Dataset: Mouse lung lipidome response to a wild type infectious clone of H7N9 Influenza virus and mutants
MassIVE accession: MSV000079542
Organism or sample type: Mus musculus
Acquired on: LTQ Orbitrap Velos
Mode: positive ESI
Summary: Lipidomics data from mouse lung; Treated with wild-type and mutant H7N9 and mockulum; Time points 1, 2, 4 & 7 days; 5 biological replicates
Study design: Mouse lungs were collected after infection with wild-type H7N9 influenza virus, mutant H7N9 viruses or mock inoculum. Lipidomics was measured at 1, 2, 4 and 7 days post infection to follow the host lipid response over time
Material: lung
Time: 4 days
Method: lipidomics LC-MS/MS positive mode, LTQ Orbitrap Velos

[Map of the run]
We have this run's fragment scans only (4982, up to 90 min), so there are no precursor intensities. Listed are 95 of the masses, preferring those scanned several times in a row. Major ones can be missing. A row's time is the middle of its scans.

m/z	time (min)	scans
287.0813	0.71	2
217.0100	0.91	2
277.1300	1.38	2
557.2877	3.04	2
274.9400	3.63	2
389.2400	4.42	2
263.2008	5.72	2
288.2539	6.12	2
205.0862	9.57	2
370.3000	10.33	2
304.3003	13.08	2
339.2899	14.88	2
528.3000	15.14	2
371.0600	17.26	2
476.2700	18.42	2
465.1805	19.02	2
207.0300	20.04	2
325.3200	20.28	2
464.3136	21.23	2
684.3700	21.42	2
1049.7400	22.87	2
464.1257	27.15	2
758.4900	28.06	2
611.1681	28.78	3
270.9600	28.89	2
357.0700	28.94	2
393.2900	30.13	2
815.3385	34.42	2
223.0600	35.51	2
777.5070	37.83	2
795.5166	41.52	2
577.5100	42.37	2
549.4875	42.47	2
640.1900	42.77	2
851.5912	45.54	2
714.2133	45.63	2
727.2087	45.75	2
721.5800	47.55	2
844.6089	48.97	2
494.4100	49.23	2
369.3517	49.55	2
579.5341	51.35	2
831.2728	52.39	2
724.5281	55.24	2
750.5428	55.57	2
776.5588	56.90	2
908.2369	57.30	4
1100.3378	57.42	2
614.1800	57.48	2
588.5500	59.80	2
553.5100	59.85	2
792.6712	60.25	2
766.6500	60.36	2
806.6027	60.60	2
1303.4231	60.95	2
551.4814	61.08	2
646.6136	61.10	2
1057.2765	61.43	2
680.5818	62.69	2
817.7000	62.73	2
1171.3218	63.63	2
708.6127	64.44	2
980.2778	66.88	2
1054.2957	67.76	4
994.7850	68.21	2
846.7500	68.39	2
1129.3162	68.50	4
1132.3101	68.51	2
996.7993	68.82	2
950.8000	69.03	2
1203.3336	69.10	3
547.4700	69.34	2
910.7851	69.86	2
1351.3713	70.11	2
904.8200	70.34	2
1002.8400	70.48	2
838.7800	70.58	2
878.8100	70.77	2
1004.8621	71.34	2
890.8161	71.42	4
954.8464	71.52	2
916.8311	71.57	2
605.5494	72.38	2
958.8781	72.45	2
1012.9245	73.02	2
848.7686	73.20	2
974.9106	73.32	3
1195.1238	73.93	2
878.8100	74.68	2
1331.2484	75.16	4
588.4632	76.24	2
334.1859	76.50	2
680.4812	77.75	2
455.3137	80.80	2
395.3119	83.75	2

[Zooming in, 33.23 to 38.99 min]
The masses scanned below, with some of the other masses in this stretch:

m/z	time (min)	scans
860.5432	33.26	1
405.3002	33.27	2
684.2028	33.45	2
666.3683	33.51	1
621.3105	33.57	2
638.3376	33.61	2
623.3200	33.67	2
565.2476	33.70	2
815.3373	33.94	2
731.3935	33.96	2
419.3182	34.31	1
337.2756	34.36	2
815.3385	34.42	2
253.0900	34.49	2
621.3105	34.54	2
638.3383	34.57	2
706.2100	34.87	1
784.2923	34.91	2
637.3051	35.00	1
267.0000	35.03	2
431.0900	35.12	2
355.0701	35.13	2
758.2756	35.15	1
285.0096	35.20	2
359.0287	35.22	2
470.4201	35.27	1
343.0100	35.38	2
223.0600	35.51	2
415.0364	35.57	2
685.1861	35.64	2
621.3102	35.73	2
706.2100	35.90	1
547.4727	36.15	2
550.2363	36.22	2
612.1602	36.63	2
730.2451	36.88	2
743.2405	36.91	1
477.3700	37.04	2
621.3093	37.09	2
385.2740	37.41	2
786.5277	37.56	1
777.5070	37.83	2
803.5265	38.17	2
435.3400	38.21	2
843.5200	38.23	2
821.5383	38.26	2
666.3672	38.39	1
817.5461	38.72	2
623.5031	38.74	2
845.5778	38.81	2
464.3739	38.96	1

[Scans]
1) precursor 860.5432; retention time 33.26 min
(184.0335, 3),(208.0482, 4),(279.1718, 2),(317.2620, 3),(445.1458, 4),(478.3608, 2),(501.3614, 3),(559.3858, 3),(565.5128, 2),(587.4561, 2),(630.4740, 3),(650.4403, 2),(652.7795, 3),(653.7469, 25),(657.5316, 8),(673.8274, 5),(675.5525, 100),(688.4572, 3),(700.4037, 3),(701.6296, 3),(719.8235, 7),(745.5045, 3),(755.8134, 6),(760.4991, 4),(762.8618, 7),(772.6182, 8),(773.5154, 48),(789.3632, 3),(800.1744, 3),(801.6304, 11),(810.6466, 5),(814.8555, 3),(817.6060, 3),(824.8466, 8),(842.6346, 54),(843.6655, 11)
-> Tentative composition C46H80NNaO10P+. Another ion of the same compound would help confirm this.

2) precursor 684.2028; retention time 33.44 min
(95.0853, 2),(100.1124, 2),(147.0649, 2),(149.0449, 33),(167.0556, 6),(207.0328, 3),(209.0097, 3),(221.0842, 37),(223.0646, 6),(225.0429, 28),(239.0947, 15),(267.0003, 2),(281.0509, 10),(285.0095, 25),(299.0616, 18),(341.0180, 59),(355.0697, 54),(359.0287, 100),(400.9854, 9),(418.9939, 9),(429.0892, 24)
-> Likely siloxane background ion.

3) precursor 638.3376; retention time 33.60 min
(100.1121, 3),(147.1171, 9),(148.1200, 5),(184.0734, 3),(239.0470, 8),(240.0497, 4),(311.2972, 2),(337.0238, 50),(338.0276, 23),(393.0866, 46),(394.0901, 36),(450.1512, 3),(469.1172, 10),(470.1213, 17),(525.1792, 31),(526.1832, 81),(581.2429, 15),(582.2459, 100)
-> Tentative composition C33H54NO7P2+. Another ion of the same compound would help confirm this. Much of the strong signal is not assigned to this ion.

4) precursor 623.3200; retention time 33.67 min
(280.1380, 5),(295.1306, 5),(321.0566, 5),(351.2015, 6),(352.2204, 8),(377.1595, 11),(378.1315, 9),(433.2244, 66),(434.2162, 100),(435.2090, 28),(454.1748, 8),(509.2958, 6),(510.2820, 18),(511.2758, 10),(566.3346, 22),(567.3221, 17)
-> Tentative composition C33H51O7P2+. What was isolated is the M+2 isotope of that ion.

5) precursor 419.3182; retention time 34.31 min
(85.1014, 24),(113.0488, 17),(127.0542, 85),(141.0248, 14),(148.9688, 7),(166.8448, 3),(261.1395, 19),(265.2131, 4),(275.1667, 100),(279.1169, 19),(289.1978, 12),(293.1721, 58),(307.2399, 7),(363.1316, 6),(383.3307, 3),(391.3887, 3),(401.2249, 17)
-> Low-mass fragments fit 127.0542 C10H7+, 85.1014 C6H13+.

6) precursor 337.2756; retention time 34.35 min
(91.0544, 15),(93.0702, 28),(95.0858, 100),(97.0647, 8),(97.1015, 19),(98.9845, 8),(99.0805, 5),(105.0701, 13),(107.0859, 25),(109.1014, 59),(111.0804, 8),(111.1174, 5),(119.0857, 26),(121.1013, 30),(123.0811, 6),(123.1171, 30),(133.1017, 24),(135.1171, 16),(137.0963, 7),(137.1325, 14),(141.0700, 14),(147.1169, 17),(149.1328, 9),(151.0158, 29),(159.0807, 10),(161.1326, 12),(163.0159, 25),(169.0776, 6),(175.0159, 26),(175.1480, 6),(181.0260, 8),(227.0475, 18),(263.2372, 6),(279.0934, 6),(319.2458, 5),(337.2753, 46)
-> A weak lead: MG 18:2, C21H38O4, [M+H-H2O]+.

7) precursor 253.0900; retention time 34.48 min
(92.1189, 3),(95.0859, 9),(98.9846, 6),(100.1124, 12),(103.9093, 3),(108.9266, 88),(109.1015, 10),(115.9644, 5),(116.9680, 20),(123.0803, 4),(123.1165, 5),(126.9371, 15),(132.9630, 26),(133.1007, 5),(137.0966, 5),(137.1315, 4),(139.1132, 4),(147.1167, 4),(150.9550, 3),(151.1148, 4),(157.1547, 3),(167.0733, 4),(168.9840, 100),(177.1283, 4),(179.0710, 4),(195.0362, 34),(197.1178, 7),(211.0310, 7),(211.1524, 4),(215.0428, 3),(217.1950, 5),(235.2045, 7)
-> Low-mass fragments fit 137.0966 C9H13O+, 123.1165 C9H15+, 109.1015 C8H13+, 95.0859 C7H11+.

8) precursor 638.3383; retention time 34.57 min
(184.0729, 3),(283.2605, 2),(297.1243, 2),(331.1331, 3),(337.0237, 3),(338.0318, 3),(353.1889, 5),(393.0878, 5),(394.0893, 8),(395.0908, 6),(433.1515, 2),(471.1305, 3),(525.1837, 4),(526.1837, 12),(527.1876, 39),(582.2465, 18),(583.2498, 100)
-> Tentative composition C33H54NO7P2+. Another ion of the same compound would help confirm this. Much of the strong signal is not assigned to this ion.

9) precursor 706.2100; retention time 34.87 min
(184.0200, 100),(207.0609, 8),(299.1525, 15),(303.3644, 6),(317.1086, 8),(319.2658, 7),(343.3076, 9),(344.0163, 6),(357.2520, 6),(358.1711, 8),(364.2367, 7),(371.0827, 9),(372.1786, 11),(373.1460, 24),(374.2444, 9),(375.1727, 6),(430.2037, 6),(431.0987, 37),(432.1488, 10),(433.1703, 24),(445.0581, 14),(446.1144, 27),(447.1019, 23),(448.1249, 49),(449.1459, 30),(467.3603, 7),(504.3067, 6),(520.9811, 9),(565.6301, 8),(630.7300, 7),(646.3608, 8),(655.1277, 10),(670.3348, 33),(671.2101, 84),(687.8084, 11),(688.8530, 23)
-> Ranked ion formulas (unconfirmed): C32H37FN3O12S+ 0.81. If right, neutral C32H36FN3O12S, [M+H]+.

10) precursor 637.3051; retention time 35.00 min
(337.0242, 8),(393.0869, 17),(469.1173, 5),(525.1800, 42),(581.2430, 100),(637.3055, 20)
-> Ranked ion formulas (unconfirmed): C27H50NaO15+ 0.46. Mass differences fit C4H8 to 581.2430.

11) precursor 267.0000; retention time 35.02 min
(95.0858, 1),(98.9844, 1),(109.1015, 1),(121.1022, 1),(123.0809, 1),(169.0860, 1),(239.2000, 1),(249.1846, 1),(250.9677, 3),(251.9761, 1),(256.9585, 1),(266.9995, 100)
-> Likely inorganic or metal-containing ion.

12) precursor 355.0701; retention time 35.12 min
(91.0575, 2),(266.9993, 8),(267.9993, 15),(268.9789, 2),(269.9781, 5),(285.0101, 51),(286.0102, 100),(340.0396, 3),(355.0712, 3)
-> Likely siloxane background ion. This scan alone may not settle the call.

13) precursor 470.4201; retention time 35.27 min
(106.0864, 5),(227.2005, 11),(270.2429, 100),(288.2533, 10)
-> Composition C28H56NO4+; not identified further.

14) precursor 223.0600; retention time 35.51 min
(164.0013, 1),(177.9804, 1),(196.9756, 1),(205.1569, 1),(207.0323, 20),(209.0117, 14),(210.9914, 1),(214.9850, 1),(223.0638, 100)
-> Likely siloxane background ion.

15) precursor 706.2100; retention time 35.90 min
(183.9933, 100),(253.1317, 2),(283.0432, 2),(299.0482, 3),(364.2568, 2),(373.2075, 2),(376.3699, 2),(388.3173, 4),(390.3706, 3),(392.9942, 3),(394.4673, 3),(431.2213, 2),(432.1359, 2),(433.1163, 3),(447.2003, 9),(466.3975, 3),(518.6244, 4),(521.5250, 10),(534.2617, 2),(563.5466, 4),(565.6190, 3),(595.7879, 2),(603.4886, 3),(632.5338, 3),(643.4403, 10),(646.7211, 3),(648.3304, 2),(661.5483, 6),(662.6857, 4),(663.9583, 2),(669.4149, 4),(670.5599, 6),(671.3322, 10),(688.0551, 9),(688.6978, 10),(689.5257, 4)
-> Unassigned.

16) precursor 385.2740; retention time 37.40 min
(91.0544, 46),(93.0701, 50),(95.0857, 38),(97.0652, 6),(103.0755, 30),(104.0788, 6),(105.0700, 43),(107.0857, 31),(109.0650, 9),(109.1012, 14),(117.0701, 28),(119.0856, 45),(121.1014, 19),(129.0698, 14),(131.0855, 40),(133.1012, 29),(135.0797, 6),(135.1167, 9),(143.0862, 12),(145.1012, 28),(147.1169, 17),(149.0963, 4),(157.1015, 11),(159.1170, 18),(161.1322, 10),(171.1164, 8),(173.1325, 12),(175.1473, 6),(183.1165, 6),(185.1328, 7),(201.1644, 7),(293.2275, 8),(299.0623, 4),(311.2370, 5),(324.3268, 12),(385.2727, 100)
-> Composition C25H37O3+; not identified further.

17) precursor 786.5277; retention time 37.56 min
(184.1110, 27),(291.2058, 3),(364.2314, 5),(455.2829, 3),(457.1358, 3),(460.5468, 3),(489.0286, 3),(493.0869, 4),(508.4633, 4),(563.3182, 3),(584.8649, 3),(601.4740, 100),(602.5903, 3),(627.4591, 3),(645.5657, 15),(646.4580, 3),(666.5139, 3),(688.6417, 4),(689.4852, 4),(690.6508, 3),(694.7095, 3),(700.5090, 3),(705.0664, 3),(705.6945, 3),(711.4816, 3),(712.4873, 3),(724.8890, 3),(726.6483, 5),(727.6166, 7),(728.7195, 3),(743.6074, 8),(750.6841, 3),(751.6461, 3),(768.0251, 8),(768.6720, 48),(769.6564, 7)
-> Tentative composition C42H77NO10P+.

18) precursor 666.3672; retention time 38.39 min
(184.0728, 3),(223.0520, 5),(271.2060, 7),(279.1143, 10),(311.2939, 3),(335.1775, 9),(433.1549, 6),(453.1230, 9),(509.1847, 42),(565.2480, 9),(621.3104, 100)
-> Ranked ion formulas (unconfirmed): C29H57NNaO14+ 0.18. Mass differences fit C2H7N to 621.3104.

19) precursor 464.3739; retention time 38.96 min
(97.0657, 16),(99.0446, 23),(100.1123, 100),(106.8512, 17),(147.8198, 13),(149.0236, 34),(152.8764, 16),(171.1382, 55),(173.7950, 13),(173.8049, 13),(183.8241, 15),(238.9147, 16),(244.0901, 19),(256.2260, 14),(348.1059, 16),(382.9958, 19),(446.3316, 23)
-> Composition C28H50NO4+; not identified further.

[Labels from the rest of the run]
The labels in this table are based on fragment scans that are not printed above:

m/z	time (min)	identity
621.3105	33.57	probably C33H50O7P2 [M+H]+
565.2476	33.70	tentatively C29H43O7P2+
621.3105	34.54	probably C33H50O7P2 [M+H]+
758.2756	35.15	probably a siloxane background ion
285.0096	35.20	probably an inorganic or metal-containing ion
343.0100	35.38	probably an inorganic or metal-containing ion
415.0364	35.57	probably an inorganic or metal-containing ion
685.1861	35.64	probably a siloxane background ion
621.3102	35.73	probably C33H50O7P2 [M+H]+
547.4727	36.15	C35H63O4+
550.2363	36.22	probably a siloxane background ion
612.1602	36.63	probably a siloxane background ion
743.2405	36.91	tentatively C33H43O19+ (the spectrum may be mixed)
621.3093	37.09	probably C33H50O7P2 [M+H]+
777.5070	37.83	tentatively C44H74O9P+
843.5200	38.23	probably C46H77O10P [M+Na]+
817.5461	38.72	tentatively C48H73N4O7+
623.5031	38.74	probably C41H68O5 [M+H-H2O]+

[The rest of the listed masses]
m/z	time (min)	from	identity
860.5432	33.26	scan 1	tentatively C46H80NNaO10P+
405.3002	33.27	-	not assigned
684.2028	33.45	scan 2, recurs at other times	probably a siloxane background ion (perhaps background, or a peak's tail)
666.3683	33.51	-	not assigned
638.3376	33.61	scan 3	tentatively C33H54NO7P2+ (the spectrum may be mixed)
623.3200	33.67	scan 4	perhaps an isotope peak of C33H51O7P2+
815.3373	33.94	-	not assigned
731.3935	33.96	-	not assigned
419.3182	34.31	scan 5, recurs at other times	not assigned (perhaps background, or a peak's tail)
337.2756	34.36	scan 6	tentatively MG 18:2, C21H38O4 [M+H-H2O]+
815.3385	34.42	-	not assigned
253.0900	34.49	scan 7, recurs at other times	not assigned (perhaps background, or a peak's tail)
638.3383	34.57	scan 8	tentatively C33H54NO7P2+ (the spectrum may be mixed)
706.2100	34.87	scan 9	not assigned
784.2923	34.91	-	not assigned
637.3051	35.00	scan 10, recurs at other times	not assigned (perhaps background, or a peak's tail)
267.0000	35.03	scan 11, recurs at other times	probably an inorganic or metal-containing ion (perhaps background, or a peak's tail)
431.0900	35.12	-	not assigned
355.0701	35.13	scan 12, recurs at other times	probably a siloxane background ion (perhaps background, or a peak's tail)
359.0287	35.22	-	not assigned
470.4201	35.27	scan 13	C28H56NO4+
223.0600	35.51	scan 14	probably a siloxane background ion
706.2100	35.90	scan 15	not assigned
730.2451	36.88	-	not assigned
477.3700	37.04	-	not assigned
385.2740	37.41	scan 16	C25H37O3+
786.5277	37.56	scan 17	tentatively C42H77NO10P+
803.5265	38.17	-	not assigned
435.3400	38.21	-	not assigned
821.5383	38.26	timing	probably [M+H]+ of the molecule that gives 843.5200 (C46H77O10P)
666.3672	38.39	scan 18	not assigned
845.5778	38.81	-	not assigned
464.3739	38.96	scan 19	C28H50NO4+

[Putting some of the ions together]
- At 38.23 min, 2 masses probably come from one molecule, C46H77O10P: 843.5200 [M+Na]+ and 821.5383 [M+H]+.